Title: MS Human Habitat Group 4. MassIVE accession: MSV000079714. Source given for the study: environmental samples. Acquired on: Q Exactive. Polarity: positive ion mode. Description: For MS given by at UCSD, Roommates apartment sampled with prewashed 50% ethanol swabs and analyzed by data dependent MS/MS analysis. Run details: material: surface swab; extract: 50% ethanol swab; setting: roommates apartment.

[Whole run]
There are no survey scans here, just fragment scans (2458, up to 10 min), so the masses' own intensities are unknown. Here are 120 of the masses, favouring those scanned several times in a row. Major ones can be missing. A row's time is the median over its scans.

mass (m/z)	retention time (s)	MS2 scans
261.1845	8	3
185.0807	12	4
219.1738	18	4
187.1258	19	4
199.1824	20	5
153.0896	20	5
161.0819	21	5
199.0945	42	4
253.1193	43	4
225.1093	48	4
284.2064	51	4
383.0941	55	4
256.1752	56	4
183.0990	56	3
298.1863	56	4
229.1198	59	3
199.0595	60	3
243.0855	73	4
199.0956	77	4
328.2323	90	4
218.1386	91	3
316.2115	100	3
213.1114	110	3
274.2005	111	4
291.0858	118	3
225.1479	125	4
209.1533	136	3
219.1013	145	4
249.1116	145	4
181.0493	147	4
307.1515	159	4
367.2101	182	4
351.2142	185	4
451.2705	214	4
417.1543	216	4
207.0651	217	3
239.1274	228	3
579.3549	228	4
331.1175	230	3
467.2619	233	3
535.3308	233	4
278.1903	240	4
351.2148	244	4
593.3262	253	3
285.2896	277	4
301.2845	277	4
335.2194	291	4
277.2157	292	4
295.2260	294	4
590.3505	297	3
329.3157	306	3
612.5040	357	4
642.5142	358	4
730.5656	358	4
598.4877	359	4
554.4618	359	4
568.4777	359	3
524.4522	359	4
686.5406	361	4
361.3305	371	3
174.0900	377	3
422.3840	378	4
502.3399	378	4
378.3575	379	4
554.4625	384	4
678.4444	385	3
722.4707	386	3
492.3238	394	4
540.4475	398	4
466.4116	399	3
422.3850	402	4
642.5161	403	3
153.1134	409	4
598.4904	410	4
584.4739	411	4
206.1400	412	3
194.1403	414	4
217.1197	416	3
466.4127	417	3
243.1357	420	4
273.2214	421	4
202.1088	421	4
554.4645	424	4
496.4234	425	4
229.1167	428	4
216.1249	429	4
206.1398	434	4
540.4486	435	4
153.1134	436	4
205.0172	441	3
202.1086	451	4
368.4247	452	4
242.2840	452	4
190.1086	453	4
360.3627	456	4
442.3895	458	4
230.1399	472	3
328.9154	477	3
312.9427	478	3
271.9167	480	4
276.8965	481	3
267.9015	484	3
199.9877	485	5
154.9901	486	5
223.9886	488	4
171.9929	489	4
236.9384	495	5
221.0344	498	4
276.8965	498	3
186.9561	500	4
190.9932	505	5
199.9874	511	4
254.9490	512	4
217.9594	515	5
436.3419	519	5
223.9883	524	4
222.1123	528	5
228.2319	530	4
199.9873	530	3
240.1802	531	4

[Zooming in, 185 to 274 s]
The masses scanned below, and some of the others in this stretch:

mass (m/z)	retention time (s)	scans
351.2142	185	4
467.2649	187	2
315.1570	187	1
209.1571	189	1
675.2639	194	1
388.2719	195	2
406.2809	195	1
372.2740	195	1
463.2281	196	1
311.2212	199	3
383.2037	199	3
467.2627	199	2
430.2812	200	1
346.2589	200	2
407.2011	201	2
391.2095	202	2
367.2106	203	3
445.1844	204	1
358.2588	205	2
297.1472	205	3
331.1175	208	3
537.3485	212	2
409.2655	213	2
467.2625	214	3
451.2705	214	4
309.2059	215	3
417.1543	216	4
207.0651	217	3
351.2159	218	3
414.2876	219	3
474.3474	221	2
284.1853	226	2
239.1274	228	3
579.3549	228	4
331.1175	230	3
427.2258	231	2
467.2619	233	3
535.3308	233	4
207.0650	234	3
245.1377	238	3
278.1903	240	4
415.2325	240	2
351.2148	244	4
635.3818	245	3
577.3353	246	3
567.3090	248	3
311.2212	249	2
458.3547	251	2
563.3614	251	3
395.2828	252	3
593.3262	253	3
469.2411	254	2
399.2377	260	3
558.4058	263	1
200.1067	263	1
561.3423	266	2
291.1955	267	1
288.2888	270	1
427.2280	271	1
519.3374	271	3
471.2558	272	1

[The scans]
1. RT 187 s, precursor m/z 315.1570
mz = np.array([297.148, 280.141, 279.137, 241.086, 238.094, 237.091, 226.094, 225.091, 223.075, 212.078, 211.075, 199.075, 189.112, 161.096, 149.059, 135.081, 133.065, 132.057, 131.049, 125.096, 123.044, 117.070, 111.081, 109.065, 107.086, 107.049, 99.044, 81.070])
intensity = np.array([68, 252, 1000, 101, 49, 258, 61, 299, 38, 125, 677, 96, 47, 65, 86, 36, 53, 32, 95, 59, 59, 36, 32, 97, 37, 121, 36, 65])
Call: Ion C19H23O4+, likely [M+H]+ of C19H22O4; structure open. (p = 0.87).
Peak formulas, by exact mass: m/z 297.148 C19H21O3+ loss of H2O; m/z 279.137 C19H19O2+ loss of 2 H2O; m/z 241.086 C15H13O3+ loss of C4H10O; m/z 237.091 C16H13O2+; m/z 225.091 C15H13O2+ loss of C4H10O2; m/z 211.075 C14H11O2+; m/z 199.075 C13H11O2+; m/z 189.112 C9H17O4+; m/z 161.096 C11H13O+; m/z 149.059 C9H9O2+; m/z 133.065 C9H9O+; m/z 131.049 C9H7O+; m/z 125.096 C8H13O+; m/z 123.044 C7H7O2+; m/z 109.065 C7H9O+; m/z 107.049 C7H7O+; m/z 81.070 C6H9+
Possible structures for C19H22O4 [M+H]+ (probability): 0.16 Oc1ccc2cc1Oc1ccc(cc1)CCC(O)CC(O)CC2; 0.05 Oc1ccc2cc1Oc1ccc(cc1)CCCCC(O)C(O)C2 (in silico); 0.79 other

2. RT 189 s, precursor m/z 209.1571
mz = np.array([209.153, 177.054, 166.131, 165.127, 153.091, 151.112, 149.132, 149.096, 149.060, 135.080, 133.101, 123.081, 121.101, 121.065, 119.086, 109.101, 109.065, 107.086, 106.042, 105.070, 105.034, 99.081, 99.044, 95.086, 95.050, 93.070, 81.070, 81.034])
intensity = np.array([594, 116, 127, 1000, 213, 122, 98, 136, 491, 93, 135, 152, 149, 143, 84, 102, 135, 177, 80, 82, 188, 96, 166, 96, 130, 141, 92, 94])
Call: No confident formula. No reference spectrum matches.

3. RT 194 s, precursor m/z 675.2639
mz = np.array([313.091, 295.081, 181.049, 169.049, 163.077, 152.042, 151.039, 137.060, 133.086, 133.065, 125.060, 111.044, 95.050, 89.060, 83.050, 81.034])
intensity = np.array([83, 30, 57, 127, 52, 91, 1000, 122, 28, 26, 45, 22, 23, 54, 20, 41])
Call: Tentatively COc1cc(CC(CO)C(CO)Cc2ccc(OC3OC(COC(=O)c4ccc(O)c(OC)c4)C(O)C(O)C3O)c(OC)c2)ccc1O or a related isomer (C34H42O14, [M+H]+). (p = 0.52). Class: Lignan glycosides.
Peak formulas, by exact mass: m/z 313.091 C14H17O8+; m/z 181.049 C9H9O4+; m/z 169.049 C8H9O4+; m/z 151.039 C8H7O3+; m/z 137.060 C8H9O2+; m/z 125.060 C7H9O2+; m/z 89.060 C4H9O2+; m/z 81.034 C5H5O+
Possible structures for C34H42O14 [M+H]+ (probability): 0.41 COc1cc(CC(CO)C(CO)Cc2ccc(OC3OC(COC(=O)c4ccc(O)c(OC)c4)C(O)C(O)C3O)c(OC)c2)ccc1O; 0.59 other

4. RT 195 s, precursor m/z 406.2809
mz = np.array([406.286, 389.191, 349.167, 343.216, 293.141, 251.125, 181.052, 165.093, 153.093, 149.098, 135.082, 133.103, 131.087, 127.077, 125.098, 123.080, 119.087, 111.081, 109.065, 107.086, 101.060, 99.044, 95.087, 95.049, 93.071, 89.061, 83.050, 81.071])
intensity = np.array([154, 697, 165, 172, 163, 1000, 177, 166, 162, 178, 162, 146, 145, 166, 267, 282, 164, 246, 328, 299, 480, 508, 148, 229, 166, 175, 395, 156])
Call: By mass alone: 123.080 C8H11O+, 111.081 C7H11O+, 109.065 C7H9O+, 107.086 C8H11+, 101.060 C5H9O2+, 99.044 C5H7O2+, 95.049 C6H7O+. No confident formula. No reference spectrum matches.

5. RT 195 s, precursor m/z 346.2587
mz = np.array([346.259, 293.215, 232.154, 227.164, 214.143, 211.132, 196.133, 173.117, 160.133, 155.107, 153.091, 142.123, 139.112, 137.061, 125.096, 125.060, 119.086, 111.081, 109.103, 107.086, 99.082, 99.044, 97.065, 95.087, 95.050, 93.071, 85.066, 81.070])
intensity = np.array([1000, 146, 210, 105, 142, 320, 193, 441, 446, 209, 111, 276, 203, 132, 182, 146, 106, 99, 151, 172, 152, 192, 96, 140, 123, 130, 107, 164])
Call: Ion C18H36NO5+, likely [M+H]+ of C18H35NO5; structure open. (p = 0.84).
Peak formulas, by exact mass: m/z 346.259 C18H36NO5+ (precursor); m/z 232.154 C11H22NO4+; m/z 227.164 C13H23O3+; m/z 214.143 C11H20NO3+; m/z 173.117 C9H17O3+; m/z 160.133 C8H18NO2+; m/z 155.107 C9H15O2+; m/z 153.091 C9H13O2+; m/z 142.123 C8H16NO+; m/z 139.112 C9H15O+; m/z 125.096 C8H13O+; m/z 125.060 C7H9O2+; m/z 119.086 C9H11+; m/z 111.081 C7H11O+; m/z 107.086 C8H11+; m/z 99.044 C5H7O2+; m/z 97.065 C6H9O+; m/z 95.050 C6H7O+; m/z 81.070 C6H9+

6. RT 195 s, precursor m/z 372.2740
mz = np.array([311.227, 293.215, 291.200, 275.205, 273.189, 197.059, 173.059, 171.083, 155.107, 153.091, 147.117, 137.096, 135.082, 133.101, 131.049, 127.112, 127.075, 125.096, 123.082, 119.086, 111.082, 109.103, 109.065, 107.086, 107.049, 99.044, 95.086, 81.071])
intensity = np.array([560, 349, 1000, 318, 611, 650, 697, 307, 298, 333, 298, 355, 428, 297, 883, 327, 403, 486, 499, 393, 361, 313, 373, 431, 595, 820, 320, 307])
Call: Ion C20H38NO5+, likely [M+NH4]+ of C20H34O5; structure open. This scan alone may not settle the call. (p = 0.79).
Peak formulas, by exact mass: m/z 173.059 C11H9O2+; m/z 155.107 C9H15O2+; m/z 153.091 C9H13O2+; m/z 147.117 C11H15+; m/z 137.096 C9H13O+; m/z 133.101 C10H13+; m/z 131.049 C9H7O+; m/z 127.112 C8H15O+; m/z 127.075 C7H11O2+; m/z 125.096 C8H13O+; m/z 119.086 C9H11+; m/z 109.065 C7H9O+; m/z 107.086 C8H11+; m/z 107.049 C7H7O+; m/z 99.044 C5H7O2+; m/z 95.086 C7H11+; m/z 81.071 C6H9+

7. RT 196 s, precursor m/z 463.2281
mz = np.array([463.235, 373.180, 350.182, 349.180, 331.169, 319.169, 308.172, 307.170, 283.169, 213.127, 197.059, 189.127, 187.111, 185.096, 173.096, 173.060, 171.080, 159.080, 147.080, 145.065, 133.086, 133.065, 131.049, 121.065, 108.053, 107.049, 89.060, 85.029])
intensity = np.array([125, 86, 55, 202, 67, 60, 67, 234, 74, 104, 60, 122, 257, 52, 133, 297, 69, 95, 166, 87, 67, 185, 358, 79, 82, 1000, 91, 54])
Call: By mass alone: 133.086 C6H13O3+, 121.065 C8H9O+, 107.049 C7H7O+, 89.060 C4H9O2+, 85.029 C4H5O2+. No confident formula. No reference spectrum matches.

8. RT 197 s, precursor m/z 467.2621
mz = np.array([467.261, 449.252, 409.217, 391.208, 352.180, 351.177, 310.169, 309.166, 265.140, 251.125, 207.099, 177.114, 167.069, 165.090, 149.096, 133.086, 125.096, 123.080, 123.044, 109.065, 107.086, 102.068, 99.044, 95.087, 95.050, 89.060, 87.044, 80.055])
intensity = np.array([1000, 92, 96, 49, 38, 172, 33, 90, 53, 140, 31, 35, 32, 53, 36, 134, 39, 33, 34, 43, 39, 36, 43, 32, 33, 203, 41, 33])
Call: Ion C23H40NaO8+, likely [M+Na]+ of C23H40O8; structure open. This scan alone may not settle the call. (p = 0.74).
Peak formulas, by exact mass: m/z 467.261 C23H40NaO8+ (precursor); m/z 449.252 C23H38NaO7+ loss of H2O; m/z 391.208 C20H32NaO6+ loss of C3H8O2; m/z 351.177 C17H28NaO6+; m/z 265.140 C13H22NaO4+; m/z 251.125 C12H20NaO4+; m/z 207.099 C10H16NaO3+; m/z 167.069 C7H12NaO3+; m/z 149.096 C10H13O+; m/z 133.086 C6H13O3+; m/z 125.096 C8H13O+; m/z 123.080 C8H11O+; m/z 123.044 C7H7O2+; m/z 109.065 C7H9O+; m/z 107.086 C8H11+; m/z 99.044 C5H7O2+; m/z 95.050 C6H7O+; m/z 89.060 C4H9O2+; m/z 87.044 C4H7O2+

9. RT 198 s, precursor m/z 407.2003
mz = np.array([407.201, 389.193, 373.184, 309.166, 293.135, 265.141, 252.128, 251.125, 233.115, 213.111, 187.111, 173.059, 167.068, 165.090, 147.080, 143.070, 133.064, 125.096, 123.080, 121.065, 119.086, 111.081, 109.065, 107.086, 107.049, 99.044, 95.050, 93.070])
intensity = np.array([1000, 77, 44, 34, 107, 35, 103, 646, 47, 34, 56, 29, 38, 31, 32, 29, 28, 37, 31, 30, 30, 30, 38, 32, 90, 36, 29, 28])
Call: By mass alone: 125.096 C8H13O+, 109.065 C7H9O+, 107.049 C7H7O+, 99.044 C5H7O2+. No confident formula. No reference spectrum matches.

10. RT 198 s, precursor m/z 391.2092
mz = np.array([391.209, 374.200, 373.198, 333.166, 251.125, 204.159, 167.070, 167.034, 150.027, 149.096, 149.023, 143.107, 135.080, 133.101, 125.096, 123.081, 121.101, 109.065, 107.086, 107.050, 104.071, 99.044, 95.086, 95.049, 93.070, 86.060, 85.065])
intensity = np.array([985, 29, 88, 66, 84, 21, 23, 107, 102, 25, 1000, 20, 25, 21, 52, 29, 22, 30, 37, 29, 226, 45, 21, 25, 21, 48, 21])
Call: By mass alone: 125.096 C8H13O+, 104.071 C4H10NO2+. No confident formula. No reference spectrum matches.

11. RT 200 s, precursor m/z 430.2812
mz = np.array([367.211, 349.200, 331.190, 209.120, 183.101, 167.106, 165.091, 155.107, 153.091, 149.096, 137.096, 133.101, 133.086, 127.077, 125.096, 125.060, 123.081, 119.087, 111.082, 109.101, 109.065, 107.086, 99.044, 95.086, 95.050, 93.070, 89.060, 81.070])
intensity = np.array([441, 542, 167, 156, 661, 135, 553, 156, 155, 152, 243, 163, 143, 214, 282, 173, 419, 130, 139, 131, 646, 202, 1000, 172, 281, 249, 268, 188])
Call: By mass alone: 155.107 C9H15O2+, 149.096 C10H13O+, 137.096 C9H13O+, 133.101 C10H13+, 133.086 C6H13O3+, 125.096 C8H13O+, 125.060 C7H9O2+, 123.081 C8H11O+, 109.101 C8H13+, 109.065 C7H9O+, 107.086 C8H11+, 99.044 C5H7O2+, 95.086 C7H11+, 95.050 C6H7O+, 93.070 C7H9+, 89.060 C4H9O2+, 81.070 C6H9+. Possible markers: 89.060 (polyethylene glycol unit). Candidate ion formulas, none certain: C22H40NO7+ 0.34. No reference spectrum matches.

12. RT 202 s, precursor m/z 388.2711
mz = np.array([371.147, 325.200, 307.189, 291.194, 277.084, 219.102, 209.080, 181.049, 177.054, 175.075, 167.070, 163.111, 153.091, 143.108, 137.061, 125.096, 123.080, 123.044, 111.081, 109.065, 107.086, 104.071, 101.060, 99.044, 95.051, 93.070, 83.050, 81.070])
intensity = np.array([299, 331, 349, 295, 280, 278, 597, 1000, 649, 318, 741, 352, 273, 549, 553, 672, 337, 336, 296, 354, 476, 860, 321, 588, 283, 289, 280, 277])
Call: By mass alone: 125.096 C8H13O+, 123.080 C8H11O+, 123.044 C7H7O2+, 111.081 C7H11O+, 109.065 C7H9O+, 107.086 C8H11+, 104.071 C4H10NO2+, 101.060 C5H9O2+, 99.044 C5H7O2+, 93.070 C7H9+, 83.050 C5H7O+, 81.070 C6H9+. No confident formula. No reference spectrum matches.

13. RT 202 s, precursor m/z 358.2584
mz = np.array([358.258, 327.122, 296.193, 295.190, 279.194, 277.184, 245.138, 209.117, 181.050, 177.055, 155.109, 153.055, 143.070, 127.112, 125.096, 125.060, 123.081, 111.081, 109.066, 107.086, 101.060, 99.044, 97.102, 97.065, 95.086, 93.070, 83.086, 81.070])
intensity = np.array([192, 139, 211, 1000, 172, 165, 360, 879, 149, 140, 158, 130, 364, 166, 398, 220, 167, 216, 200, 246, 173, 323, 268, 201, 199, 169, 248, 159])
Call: Tentative composition C19H36NO5+. This scan alone may not settle the call. (p = 0.79).
Peak formulas, by exact mass: m/z 358.258 C19H36NO5+ (precursor); m/z 295.190 C17H27O4+; m/z 245.138 C12H21O5+; m/z 181.050 C9H9O4+; m/z 177.055 C10H9O3+; m/z 153.055 C8H9O3+; m/z 143.070 C7H11O3+; m/z 127.112 C8H15O+; m/z 125.096 C8H13O+; m/z 125.060 C7H9O2+; m/z 123.081 C8H11O+; m/z 111.081 C7H11O+; m/z 107.086 C8H11+; m/z 101.060 C5H9O2+; m/z 99.044 C5H7O2+; m/z 97.102 C7H13+; m/z 97.065 C6H9O+; m/z 95.086 C7H11+; m/z 93.070 C7H9+; m/z 83.086 C6H11+; m/z 81.070 C6H9+

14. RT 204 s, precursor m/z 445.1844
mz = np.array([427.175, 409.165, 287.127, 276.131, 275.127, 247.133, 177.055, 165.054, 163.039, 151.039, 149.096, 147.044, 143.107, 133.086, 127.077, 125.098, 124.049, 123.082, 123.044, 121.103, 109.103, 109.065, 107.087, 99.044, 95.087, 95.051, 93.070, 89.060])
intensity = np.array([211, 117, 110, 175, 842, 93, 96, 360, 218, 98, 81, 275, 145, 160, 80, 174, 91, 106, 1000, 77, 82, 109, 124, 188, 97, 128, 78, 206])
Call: Losses from the precursor: H2O to 427.175, 2 H2O to 409.165. By mass alone: 149.096 C10H13O+, 143.107 C8H15O2+, 133.086 C6H13O3+, 123.044 C7H7O2+, 109.065 C7H9O+, 99.044 C5H7O2+, 93.070 C7H9+, 89.060 C4H9O2+. Possible markers: 133.086 (polyethylene glycol unit), 89.060 (polyethylene glycol unit). No confident formula. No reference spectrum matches.

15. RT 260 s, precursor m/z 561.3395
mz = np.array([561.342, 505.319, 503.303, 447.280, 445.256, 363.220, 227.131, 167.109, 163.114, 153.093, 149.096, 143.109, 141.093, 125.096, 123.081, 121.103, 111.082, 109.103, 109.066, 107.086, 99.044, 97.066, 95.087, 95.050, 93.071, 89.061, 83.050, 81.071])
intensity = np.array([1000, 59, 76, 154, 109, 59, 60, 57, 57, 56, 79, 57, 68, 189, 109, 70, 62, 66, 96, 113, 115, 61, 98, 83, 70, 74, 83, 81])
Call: By mass alone: 149.096 C10H13O+, 125.096 C8H13O+, 123.081 C8H11O+, 107.086 C8H11+, 99.044 C5H7O2+, 95.050 C6H7O+, 83.050 C5H7O+. No confident formula. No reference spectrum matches.

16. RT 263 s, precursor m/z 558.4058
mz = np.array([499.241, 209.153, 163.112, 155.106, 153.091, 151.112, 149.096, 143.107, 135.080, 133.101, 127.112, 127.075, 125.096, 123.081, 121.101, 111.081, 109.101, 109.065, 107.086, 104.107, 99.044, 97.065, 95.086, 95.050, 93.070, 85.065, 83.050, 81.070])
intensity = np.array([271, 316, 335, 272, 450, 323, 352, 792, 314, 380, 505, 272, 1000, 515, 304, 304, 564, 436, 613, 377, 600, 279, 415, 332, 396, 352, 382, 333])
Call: By mass alone: 163.112 C11H15O+, 143.107 C8H15O2+, 135.080 C9H11O+, 133.101 C10H13+, 127.112 C8H15O+, 127.075 C7H11O2+, 125.096 C8H13O+, 123.081 C8H11O+, 121.101 C9H13+, 111.081 C7H11O+, 109.101 C8H13+, 109.065 C7H9O+, 107.086 C8H11+, 104.107 C5H14NO+, 99.044 C5H7O2+, 97.065 C6H9O+, 95.086 C7H11+, 95.050 C6H7O+, 93.070 C7H9+, 85.065 C5H9O+, 83.050 C5H7O+, 81.070 C6H9+. Possible markers: 104.107 (choline). Candidate ion formulas, none certain: C34H57NO3P+ 0.11. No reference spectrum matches.

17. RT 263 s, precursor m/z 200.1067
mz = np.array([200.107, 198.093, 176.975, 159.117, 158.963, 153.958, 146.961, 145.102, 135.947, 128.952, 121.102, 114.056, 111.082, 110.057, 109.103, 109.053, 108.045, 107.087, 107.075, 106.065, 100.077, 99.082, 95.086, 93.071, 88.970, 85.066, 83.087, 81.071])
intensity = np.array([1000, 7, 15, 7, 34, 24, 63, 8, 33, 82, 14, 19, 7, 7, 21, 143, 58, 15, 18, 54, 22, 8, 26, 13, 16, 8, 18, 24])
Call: Tentative composition C13H14NO+. This spectrum alone may not be enough to confirm it.

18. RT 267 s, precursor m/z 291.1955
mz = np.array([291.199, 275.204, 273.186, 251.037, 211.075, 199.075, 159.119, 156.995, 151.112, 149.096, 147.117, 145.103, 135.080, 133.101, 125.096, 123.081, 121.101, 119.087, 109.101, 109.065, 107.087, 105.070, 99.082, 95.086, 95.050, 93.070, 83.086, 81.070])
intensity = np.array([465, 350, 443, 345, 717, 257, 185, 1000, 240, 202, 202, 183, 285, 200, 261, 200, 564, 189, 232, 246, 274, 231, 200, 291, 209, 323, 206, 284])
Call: Composition C18H27O3+; not identified further. This scan alone may not settle the call.

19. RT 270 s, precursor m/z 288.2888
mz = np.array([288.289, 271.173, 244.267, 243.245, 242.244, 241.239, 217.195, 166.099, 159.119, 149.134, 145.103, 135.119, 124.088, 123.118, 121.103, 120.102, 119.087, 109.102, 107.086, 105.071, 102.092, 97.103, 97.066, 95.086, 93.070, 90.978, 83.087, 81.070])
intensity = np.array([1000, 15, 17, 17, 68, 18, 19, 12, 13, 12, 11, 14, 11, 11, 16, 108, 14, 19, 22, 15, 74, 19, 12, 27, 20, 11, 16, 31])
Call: Composition C17H38NO2+; not identified further. This scan alone may not settle the call.

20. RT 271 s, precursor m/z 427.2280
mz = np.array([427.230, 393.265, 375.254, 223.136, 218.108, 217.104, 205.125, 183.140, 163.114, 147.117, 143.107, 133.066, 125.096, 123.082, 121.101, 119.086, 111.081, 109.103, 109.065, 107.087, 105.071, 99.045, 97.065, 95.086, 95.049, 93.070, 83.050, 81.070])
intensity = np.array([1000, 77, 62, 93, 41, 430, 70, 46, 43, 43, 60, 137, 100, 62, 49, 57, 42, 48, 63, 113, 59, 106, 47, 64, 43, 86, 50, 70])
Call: By mass alone: 147.117 C11H15+, 143.107 C8H15O2+, 125.096 C8H13O+, 121.101 C9H13+, 119.086 C9H11+, 111.081 C7H11O+, 109.065 C7H9O+, 97.065 C6H9O+, 95.086 C7H11+, 95.049 C6H7O+, 93.070 C7H9+, 83.050 C5H7O+, 81.070 C6H9+. No confident formula. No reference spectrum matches.

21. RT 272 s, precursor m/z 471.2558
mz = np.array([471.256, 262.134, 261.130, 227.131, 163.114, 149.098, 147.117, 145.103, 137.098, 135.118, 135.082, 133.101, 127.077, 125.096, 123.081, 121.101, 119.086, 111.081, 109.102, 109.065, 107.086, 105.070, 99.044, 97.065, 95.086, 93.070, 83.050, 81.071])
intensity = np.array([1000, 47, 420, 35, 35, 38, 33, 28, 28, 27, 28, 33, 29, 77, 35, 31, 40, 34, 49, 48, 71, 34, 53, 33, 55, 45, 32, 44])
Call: By mass alone: 147.117 C11H15+, 133.101 C10H13+, 125.096 C8H13O+, 123.081 C8H11O+, 121.101 C9H13+, 119.086 C9H11+, 111.081 C7H11O+, 109.102 C8H13+, 109.065 C7H9O+, 107.086 C8H11+, 105.070 C8H9+, 99.044 C5H7O2+, 97.065 C6H9O+, 95.086 C7H11+, 93.070 C7H9+, 83.050 C5H7O+, 81.071 C6H9+. No confident formula. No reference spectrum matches.

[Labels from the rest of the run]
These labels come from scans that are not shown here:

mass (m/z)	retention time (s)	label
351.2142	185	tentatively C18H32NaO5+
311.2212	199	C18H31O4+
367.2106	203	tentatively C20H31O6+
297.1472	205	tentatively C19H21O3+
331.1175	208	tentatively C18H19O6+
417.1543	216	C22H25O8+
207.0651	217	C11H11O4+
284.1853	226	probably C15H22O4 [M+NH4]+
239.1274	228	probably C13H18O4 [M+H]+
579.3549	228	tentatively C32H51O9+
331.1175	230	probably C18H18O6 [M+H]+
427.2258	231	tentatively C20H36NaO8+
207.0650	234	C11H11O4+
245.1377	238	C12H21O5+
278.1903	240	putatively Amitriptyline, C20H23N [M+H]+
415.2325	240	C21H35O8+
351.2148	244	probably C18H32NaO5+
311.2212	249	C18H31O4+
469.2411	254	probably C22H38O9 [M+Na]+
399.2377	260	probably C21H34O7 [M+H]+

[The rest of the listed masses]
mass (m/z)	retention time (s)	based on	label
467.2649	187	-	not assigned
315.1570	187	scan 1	probably C19H22O4 [M+H]+
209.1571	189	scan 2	not assigned
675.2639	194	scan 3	tentatively COc1cc(CC(CO)C(CO)Cc2ccc(OC3OC(COC(=O)c4ccc(O)c(OC)c4)C(O)C(O)C3O)c(OC)c2)ccc1O or an isomer, C34H42O14 [M+H]+
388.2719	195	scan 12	not assigned
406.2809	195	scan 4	not assigned
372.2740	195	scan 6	probably C20H34O5 [M+NH4]+
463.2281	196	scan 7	not assigned
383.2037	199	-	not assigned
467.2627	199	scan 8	probably C23H40O8 [M+Na]+
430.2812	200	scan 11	not assigned
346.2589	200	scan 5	probably C18H35NO5 [M+H]+
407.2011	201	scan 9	not assigned
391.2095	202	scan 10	not assigned
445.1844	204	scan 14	not assigned
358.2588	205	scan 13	tentatively C19H36NO5+
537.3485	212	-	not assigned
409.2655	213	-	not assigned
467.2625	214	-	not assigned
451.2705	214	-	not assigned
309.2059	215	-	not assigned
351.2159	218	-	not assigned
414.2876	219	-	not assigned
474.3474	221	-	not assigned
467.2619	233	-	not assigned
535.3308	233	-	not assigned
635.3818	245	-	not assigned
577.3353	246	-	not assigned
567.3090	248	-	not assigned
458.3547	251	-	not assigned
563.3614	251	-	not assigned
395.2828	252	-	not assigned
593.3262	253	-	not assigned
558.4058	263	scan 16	not assigned
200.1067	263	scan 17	tentatively C13H14NO+
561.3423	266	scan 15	not assigned
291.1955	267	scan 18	probably C18H27O3+
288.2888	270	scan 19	probably C17H38NO2+
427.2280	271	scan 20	not assigned
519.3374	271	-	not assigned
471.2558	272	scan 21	not assigned